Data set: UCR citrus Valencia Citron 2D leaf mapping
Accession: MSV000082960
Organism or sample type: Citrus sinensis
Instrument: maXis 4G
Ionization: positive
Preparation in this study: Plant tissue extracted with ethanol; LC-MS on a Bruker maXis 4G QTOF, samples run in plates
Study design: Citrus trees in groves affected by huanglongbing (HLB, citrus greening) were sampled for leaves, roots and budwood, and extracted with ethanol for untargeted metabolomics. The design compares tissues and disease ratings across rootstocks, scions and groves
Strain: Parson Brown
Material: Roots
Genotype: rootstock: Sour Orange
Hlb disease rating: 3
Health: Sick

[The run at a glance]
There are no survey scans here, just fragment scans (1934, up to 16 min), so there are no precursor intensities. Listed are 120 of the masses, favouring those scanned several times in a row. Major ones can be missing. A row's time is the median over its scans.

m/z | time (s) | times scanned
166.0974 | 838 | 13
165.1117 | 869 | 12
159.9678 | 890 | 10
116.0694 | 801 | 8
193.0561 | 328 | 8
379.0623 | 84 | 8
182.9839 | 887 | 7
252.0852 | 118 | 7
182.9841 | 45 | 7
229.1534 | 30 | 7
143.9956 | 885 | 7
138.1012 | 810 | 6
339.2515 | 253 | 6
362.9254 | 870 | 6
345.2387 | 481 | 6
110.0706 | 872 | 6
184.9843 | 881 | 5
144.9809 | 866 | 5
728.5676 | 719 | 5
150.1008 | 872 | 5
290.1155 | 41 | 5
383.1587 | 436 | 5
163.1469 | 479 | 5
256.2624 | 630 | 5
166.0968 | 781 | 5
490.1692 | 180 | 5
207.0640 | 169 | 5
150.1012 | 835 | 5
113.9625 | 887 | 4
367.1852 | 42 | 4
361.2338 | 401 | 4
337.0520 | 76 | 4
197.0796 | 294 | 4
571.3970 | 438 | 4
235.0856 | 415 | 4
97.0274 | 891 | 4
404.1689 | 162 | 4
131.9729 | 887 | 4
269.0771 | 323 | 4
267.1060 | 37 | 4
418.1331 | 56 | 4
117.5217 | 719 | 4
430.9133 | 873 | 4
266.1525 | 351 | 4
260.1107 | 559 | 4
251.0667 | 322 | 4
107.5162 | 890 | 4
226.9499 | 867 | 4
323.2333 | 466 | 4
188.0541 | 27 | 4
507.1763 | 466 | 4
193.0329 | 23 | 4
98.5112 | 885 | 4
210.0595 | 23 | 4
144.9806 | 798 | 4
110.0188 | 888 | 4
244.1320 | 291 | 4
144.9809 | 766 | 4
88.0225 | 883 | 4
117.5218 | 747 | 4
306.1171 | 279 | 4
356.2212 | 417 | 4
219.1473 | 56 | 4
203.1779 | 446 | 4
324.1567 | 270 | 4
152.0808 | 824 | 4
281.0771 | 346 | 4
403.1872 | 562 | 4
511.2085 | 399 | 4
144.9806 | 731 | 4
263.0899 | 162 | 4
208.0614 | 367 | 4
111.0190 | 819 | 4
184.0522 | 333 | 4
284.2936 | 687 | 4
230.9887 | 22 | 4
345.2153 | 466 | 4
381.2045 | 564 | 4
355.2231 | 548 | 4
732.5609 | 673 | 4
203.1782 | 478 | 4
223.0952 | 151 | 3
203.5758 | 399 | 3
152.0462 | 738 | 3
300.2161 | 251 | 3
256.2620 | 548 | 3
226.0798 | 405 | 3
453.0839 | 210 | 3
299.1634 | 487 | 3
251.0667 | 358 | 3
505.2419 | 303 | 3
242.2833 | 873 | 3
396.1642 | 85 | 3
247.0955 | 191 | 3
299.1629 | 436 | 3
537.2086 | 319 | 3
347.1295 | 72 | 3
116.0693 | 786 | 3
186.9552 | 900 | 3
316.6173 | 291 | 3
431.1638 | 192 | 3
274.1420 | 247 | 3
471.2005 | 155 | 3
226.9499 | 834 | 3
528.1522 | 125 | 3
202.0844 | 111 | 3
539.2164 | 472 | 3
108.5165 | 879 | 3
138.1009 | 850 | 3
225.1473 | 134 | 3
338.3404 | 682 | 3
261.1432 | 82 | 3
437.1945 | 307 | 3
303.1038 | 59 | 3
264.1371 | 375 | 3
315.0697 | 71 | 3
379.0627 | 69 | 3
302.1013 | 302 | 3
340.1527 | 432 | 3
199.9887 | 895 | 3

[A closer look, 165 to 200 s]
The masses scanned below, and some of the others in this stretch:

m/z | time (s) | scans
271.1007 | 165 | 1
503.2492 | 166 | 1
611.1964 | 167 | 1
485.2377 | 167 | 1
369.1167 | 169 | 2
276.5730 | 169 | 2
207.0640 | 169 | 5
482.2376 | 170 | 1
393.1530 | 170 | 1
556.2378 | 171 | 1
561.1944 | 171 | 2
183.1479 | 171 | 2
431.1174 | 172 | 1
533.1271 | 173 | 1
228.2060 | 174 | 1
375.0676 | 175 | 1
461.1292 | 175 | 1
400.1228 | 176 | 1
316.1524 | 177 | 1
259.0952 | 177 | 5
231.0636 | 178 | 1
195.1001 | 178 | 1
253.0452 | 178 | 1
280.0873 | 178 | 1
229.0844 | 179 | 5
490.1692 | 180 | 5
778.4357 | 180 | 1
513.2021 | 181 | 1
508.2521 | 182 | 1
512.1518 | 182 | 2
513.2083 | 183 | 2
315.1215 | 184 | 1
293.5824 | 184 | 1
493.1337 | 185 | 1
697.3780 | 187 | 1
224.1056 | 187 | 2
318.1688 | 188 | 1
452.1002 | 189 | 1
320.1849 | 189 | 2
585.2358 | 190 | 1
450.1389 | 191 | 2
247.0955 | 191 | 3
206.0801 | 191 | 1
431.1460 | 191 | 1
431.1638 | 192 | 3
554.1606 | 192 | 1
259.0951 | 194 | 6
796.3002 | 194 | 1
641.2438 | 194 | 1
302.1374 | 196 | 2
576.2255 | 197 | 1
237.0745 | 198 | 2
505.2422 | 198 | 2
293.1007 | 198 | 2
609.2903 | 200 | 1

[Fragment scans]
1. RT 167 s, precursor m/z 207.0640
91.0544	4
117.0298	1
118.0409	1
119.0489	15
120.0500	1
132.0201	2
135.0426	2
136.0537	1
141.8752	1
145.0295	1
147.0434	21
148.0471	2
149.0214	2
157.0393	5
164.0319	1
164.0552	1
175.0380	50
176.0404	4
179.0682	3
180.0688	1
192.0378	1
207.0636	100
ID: Composition C11H11O4+; not identified further.
Peaks: 207.0636: C11H11O4+ (precursor) | 179.0682: C10H11O3+ (loss of CO) | 175.0380: C10H7O3+ (loss of CH4O) | 147.0434: C9H7O2+ (loss of C2H4O2) | 119.0489: C8H7O+ (loss of C3H4O3) | 91.0544: C7H7+

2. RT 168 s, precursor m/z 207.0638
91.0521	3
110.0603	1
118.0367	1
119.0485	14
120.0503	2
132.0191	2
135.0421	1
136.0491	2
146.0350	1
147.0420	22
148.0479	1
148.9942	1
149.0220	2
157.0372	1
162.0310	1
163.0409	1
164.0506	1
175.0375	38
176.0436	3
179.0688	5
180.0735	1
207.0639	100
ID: Composition C11H11O4+; not identified further. Class: Cinnamic acids and derivatives.
Peaks: 207.0639: C11H11O4+ (precursor) | 179.0688: C10H11O3+ (loss of CO) | 175.0375: C10H7O3+ (loss of CH4O) | 149.0220: C8H5O3+ (loss of C3H6O) | 147.0420: C9H7O2+ (loss of C2H4O2) | 119.0485: C8H7O+ (loss of C3H4O3)

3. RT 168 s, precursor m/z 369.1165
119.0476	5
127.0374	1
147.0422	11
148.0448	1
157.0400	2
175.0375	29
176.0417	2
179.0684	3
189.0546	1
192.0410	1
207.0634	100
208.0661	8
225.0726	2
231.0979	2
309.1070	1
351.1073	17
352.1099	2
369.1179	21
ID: Composition C17H21O9+; not identified further.
Peaks: 369.1179: C17H21O9+ (precursor) | 351.1073: C17H19O8+ (loss of H2O) | 207.0634: C11H11O4+ | 175.0375: C10H7O3+ | 147.0422: C9H7O2+ | 119.0476: C8H7O+

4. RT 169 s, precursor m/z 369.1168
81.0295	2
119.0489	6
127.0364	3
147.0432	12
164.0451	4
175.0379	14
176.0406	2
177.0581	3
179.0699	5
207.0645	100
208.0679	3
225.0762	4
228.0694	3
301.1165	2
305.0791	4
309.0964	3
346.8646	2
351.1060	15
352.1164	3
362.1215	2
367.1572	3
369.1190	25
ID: Composition C17H21O9+; not identified further.
Peaks: 369.1190: C17H21O9+ (precursor) | 351.1060: C17H19O8+ (loss of H2O) | 207.0645: C11H11O4+ | 179.0699: C10H11O3+ | 175.0379: C10H7O3+ | 147.0432: C9H7O2+ | 119.0489: C8H7O+

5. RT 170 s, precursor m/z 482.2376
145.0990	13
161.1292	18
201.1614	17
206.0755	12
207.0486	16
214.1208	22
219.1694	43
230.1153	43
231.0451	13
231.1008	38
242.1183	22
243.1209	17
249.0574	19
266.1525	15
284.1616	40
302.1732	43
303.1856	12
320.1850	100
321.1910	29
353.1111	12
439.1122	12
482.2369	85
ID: Mass differences fit C6H10O5 to 320.1850, C6H12O6 to 302.1732. No confident formula. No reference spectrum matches.

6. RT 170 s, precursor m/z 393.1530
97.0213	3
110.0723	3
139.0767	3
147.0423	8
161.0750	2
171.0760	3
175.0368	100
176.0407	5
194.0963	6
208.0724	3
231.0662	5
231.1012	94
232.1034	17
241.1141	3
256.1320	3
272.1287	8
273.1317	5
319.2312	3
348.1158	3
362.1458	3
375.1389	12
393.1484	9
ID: Likely formula C20H24O8 ([M+H]+, ion C20H25O8+).
Structure candidates for C20H24O8 [M+H]+, most likely first: 0.14 CC(C)=CCc1cc2ccc(=O)oc2cc1OC1OC(CO)C(O)C(O)C1O | 0.07 CC(C)=CCc1c(OC2(O)C(CO)OCC(O)C2O)ccc2ccc(=O)oc12 | 0.05 CC(C)=CCc1ccc2oc(=O)c(OC3OC(CO)C(O)C(O)C3O)cc2c1 | 0.04 CC(C)=CCc1c(OC2OC(CO)C(O)C(O)C2O)ccc2ccc(=O)oc12 | 0.70 other
Peaks: 393.1484: C20H25O8+ (precursor) | 375.1389: C20H23O7+ (loss of H2O) | 273.1317: C13H21O6+ | 231.1012: C14H15O3+ | 175.0368: C10H7O3+ | 147.0423: C9H7O2+

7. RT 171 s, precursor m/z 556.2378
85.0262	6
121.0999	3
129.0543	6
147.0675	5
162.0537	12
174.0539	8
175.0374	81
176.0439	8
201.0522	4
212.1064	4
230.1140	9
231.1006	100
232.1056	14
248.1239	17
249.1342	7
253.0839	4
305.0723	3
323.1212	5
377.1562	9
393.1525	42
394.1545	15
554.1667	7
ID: Likely formula C26H34O12 ([M+NH4]+, ion C26H38NO12+).
Structure candidates for C26H34O12 [M+NH4]+, most likely first: 0.15 CC(C)=CCc1c(OC2OC(COC3OC(C)C(O)C(O)C3O)C(O)C(O)C2O)ccc2ccc(=O)oc12 (in silico) | 0.05 CC(C)=CCc1cc2ccc(=O)oc2cc1OC1OC(COC2OC(C)C(O)C(O)C2O)C(O)C(O)C1O (in silico) | 0.80 other
Peaks: 393.1525: C20H25O8+ | 377.1562: C20H25O7+ | 253.0839: C16H13O3+ | 231.1006: C14H15O3+ | 212.1064: C14H14NO+ | 175.0374: C10H7O3+ | 174.0539: C10H8NO2+ | 162.0537: C9H8NO2+ | 129.0543: C6H9O3+

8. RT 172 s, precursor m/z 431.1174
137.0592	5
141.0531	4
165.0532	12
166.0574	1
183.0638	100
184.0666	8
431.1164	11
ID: Likely formula C18H22O12 ([M+H]+, ion C18H23O12+). Class: Organooxygen compounds.
Peaks: 431.1164: C18H23O12+ (precursor) | 183.0638: C9H11O4+ | 165.0532: C9H9O3+ | 137.0592: C8H9O2+

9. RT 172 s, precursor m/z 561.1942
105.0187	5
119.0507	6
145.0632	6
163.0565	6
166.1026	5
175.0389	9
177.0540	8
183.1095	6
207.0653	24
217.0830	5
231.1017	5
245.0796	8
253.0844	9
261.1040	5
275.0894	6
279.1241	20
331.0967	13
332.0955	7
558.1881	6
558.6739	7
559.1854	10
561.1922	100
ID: Elutes with scan 7, and the two masses fit one molecule, C26H34O12, as [M+NH4]+ there and [M+Na]+ here. The ion is then C26H34NaO12+.
Structure candidates for C26H34O12 [M+Na]+, most likely first: 0.07 CC(C)=CCc1c(OC2OC(COC3OC(C)C(O)C(O)C3O)C(O)C(O)C2O)ccc2ccc(=O)oc12 (in silico) | 0.03 CC(C)=CCc1cc2ccc(=O)oc2cc1OC1OC(COC2OC(C)C(O)C(O)C2O)C(O)C(O)C1O (in silico) | 0.90 other
Peaks: 561.1922: C26H34NaO12+ (precursor) | 331.0967: C12H20NaO9+ | 275.0894: C15H15O5+ | 253.0844: C16H13O3+ | 245.0796: C14H13O4+ | 231.1017: C14H15O3+ | 207.0653: C11H11O4+ | 177.0540: C10H9O3+ | 175.0389: C10H7O3+ | 145.0632: C10H9O+ | 105.0187: C3H5O4+

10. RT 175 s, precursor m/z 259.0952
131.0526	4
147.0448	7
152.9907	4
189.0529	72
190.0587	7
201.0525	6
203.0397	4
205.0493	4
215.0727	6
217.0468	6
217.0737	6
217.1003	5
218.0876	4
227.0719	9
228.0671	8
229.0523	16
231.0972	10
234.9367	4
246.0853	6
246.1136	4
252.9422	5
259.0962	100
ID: Likely formula C15H14O4 ([M+H]+, ion C15H15O4+).
Structure candidates for C15H14O4 [M+H]+, most likely first: 0.15 2-(7-methoxy-2-oxochromen-8-yl)-3-methylbut-2-enal, COc1ccc2ccc(=O)oc2c1C(C=O)=C(C)C | 0.03 4-(7-methoxy-2-oxochromen-8-yl)-2-methylbut-2-enal, COc1ccc2ccc(=O)oc2c1CC=C(C)C=O | 0.82 other
Peaks: 259.0962: C15H15O4+ (precursor) | 217.0468: C12H9O4+ (loss of C3H6) | 205.0493: C11H9O4+ (loss of C4H6) | 201.0525: C12H9O3+ (loss of C3H6O) | 189.0529: C11H9O3+ (loss of C4H6O)

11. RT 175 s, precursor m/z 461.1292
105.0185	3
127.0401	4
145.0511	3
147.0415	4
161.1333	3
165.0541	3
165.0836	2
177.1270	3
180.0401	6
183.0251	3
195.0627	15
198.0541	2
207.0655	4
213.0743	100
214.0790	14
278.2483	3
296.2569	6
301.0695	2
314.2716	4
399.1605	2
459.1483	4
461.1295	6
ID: Ion formula probably C19H25O13+. A better scan would help confirm this.
Peaks: 461.1295: C19H25O13+ (precursor) | 213.0743: C10H13O5+ | 195.0627: C10H11O4+

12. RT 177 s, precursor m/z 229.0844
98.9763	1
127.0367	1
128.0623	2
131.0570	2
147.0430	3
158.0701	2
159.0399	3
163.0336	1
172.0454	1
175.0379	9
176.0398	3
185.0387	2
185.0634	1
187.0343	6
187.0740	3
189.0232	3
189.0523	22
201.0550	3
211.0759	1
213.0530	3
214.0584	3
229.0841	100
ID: Composition C14H13O3+; not identified further.
Peaks: 229.0841: C14H13O3+ (precursor) | 213.0530: C13H9O3+ (loss of CH4) | 189.0523: C11H9O3+ (loss of C3H4) | 187.0740: C12H11O2+ (loss of C2H2O) | 175.0379: C10H7O3+ (loss of C4H6) | 147.0430: C9H7O2+ (loss of C5H6O) | 128.0623: C10H8+•

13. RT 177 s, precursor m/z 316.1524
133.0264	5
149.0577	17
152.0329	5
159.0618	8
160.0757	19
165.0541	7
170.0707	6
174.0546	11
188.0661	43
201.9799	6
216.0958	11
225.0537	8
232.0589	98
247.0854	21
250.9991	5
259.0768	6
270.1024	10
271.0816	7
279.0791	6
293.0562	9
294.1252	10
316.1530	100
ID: Likely formula C18H21NO4 ([M+H]+, ion C18H22NO4+).
Peaks: 316.1530: C18H22NO4+ (precursor) | 232.0589: C12H10NO4+ (loss of C6H12) | 174.0546: C10H8NO2+ | 165.0541: C9H9O3+ | 160.0757: C10H10NO+ | 152.0329: C7H6NO3+ | 149.0577: C9H9O2+ | 133.0264: C8H5O2+

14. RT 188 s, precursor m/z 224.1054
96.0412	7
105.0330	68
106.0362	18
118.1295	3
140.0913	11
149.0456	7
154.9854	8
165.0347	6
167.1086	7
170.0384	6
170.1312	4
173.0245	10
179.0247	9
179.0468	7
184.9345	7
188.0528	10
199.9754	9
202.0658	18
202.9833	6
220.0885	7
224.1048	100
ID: Composition C15H14NO+; not identified further. A better scan would help confirm this.

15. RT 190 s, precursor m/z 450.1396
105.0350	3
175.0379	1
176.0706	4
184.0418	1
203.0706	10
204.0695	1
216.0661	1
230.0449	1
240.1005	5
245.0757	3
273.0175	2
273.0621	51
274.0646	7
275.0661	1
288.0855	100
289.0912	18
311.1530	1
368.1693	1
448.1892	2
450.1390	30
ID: Likely formula C21H23NO10 ([M+H]+, ion C21H24NO10+).
Peaks: 450.1390: C21H24NO10+ (precursor) | 288.0855: C15H14NO5+ | 273.0621: C14H11NO5+• | 240.1005: C15H14NO2+ | 203.0706: C15H9N+• | 176.0706: C10H10NO2+

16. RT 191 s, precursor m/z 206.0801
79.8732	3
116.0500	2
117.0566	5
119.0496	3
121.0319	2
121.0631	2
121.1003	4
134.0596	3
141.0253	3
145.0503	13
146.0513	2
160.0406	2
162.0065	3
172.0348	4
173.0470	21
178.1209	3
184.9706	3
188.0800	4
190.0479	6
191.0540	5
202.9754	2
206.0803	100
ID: Likely formula C11H11NO3 ([M+H]+, ion C11H12NO3+).
Structure candidates for C11H11NO3 [M+H]+, most likely first: 0.13 6,7-dimethoxy-1H-quinolin-4-one, COc1cc2[nH]ccc(=O)c2cc1OC | 0.11 7,8-dimethoxy-2H-isoquinolin-1-one, COc1ccc2cc[nH]c(=O)c2c1OC | 0.10 5,8-dimethoxy-1H-quinolin-4-one, COc1ccc(OC)c2c(=O)cc[nH]c12 | 0.66 other
Peaks: 206.0803: C11H12NO3+ (precursor) | 190.0479: C10H8NO3+ (loss of CH4) | 173.0470: C10H7NO2+• | 145.0503: C9H7NO+• | 134.0596: C8H8NO+ (loss of C3H4O2) | 121.0631: C8H9O+ (loss of C3H3NO2) | 119.0496: C8H7O+ (loss of C3H5NO2) | 117.0566: C8H7N+•

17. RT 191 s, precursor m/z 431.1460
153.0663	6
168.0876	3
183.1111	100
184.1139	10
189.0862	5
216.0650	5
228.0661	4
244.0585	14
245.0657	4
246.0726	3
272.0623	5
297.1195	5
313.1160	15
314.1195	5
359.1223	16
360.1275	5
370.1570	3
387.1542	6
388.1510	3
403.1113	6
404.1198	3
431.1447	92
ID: Formula candidates: C18H27N2O8S+ 0.31. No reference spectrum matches.

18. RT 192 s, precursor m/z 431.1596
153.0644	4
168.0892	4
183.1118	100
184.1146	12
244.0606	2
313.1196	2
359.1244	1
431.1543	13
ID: Formula candidates: C22H27N2O5S+ 0.13. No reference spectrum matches.

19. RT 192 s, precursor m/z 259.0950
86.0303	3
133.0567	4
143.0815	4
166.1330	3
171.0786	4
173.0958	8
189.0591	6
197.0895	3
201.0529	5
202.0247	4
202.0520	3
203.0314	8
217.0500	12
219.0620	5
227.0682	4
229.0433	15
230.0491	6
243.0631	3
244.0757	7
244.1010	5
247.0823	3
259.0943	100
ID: Composition C15H15O4+; not identified further.

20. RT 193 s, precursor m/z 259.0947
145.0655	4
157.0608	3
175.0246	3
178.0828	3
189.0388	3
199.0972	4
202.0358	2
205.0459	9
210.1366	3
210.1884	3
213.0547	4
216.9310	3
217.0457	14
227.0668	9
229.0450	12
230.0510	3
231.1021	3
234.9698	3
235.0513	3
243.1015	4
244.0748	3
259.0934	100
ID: Likely formula C15H14O4 ([M+H]+, ion C15H15O4+).

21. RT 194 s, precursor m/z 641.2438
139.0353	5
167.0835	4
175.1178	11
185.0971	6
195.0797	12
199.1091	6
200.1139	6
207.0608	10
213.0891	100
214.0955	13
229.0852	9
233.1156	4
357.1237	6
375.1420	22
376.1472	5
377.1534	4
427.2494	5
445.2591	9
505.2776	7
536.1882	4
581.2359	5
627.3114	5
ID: Formula only (level 4): C34H35F3N2O7, [M+H]+.
Peaks: 375.1420: C20H23O7+ | 167.0835: C13H11+

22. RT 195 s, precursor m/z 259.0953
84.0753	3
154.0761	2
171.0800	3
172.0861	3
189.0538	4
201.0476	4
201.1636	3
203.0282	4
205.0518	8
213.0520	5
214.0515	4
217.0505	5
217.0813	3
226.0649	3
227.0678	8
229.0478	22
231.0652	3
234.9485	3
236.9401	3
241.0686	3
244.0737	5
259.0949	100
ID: Likely formula C15H14O4 ([M+H]+, ion C15H15O4+).

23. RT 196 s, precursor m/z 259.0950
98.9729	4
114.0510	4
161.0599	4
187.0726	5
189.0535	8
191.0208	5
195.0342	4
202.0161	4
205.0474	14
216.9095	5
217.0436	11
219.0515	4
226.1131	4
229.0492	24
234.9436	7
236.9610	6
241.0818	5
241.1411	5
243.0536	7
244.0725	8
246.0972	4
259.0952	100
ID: Likely formula C15H14O4 ([M+H]+, ion C15H15O4+).

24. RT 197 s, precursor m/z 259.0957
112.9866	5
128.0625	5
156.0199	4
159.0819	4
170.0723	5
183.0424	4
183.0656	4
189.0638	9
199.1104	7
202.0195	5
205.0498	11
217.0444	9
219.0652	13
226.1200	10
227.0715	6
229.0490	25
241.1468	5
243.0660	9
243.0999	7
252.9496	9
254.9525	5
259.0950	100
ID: Ion formula probably C15H15O4+.

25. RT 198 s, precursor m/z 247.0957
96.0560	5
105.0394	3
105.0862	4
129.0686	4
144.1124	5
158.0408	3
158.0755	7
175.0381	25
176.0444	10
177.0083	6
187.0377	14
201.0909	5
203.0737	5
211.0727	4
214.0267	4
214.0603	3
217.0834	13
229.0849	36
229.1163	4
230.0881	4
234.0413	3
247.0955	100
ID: Likely formula C14H14O4 ([M+H]+, ion C14H15O4+). Class: Coumarins and derivatives.
Structure candidates, most likely first: 0.07 Aegelinol, CC1(C)Oc2cc3oc(=O)ccc3cc2CC1O as [M+H]+ | 0.05 Marmesin, CC(C)(O)C1Cc2cc3ccc(=O)oc3cc2O1 as [M+H]+ | 0.04 Peusedanol, CC(C)(O)C(O)Cc1cc2ccc(=O)oc2cc1O as [M+H-H2O]+ | 0.04 C=C(C)C(O)Cc1cc2ccc(=O)oc2cc1O as [M+H]+ | 0.80 other
Peaks: 247.0955: C14H15O4+ (precursor) | 229.0849: C14H13O3+ (loss of H2O) | 217.0834: C13H13O3+ (loss of CH2O) | 211.0727: C14H11O2+ (loss of 2 H2O) | 201.0909: C13H13O2+ (loss of CH2O2) | 187.0377: C11H7O3+ (loss of C3H8O) | 175.0381: C10H7O3+ (loss of C4H8O) | 129.0686: C10H9+

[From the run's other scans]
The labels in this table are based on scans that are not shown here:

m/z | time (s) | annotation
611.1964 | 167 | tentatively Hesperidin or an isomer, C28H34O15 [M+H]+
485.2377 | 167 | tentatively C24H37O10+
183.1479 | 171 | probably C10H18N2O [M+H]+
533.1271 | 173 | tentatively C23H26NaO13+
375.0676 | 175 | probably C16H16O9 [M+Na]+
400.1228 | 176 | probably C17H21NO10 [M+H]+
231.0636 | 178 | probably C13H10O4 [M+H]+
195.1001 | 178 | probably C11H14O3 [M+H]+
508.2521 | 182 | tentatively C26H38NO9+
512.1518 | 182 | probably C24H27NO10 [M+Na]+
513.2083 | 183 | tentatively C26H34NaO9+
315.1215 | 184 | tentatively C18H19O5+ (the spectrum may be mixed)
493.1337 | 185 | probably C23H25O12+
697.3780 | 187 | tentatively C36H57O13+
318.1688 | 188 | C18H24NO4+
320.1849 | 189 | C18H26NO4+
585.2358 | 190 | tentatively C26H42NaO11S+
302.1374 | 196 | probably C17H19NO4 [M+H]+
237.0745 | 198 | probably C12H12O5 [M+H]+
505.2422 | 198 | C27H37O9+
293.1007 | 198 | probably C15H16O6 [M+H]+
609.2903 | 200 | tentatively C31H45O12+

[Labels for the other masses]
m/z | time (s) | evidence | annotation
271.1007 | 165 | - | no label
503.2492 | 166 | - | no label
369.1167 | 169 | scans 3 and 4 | C17H21O9+
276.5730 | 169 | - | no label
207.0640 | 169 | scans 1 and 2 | C11H11O4+
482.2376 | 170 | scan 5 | no label
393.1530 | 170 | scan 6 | probably C20H24O8 [M+H]+
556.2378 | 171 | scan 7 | probably C26H34O12 [M+NH4]+
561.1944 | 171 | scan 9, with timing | probably [M+Na]+ of the molecule that gives 556.2378 (C26H34O12)
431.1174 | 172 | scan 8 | probably C18H22O12 [M+H]+
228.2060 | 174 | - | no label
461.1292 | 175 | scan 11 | tentatively C19H25O13+
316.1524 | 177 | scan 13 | probably C18H21NO4 [M+H]+
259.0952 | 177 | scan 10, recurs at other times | probably C15H14O4 [M+H]+ (perhaps background, or a peak's tail)
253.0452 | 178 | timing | probably [M+Na]+ of the molecule that gives 231.0636 (C13H10O4)
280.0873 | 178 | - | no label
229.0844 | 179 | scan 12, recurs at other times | C14H13O3+ (perhaps background, or a peak's tail)
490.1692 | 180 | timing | probably [M+H]+ of the molecule that gives 512.1518 (C24H27NO10)
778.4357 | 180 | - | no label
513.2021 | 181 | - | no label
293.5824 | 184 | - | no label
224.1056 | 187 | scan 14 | probably C15H14NO+
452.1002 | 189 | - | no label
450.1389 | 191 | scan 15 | probably C21H23NO10 [M+H]+
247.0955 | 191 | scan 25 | probably C14H14O4 [M+H]+
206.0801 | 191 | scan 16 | probably C11H11NO3 [M+H]+
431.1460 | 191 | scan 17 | no label
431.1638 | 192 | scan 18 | no label
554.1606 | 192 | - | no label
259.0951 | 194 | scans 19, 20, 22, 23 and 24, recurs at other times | probably C15H14O4 [M+H]+ (perhaps background, or a peak's tail)
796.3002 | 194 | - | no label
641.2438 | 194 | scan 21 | probably C34H35F3N2O7 [M+H]+
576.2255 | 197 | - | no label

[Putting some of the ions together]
- At 171 s, 2 masses probably come from one molecule, C26H34O12: 556.2378 [M+NH4]+ and 561.1944 [M+Na]+.
- At 178 s, 2 masses probably come from one molecule, C13H10O4: 231.0636 [M+H]+ and 253.0452 [M+Na]+.
- At 182 s, 2 masses probably come from one molecule, C24H27NO10: 512.1518 [M+Na]+ and 490.1692 [M+H]+.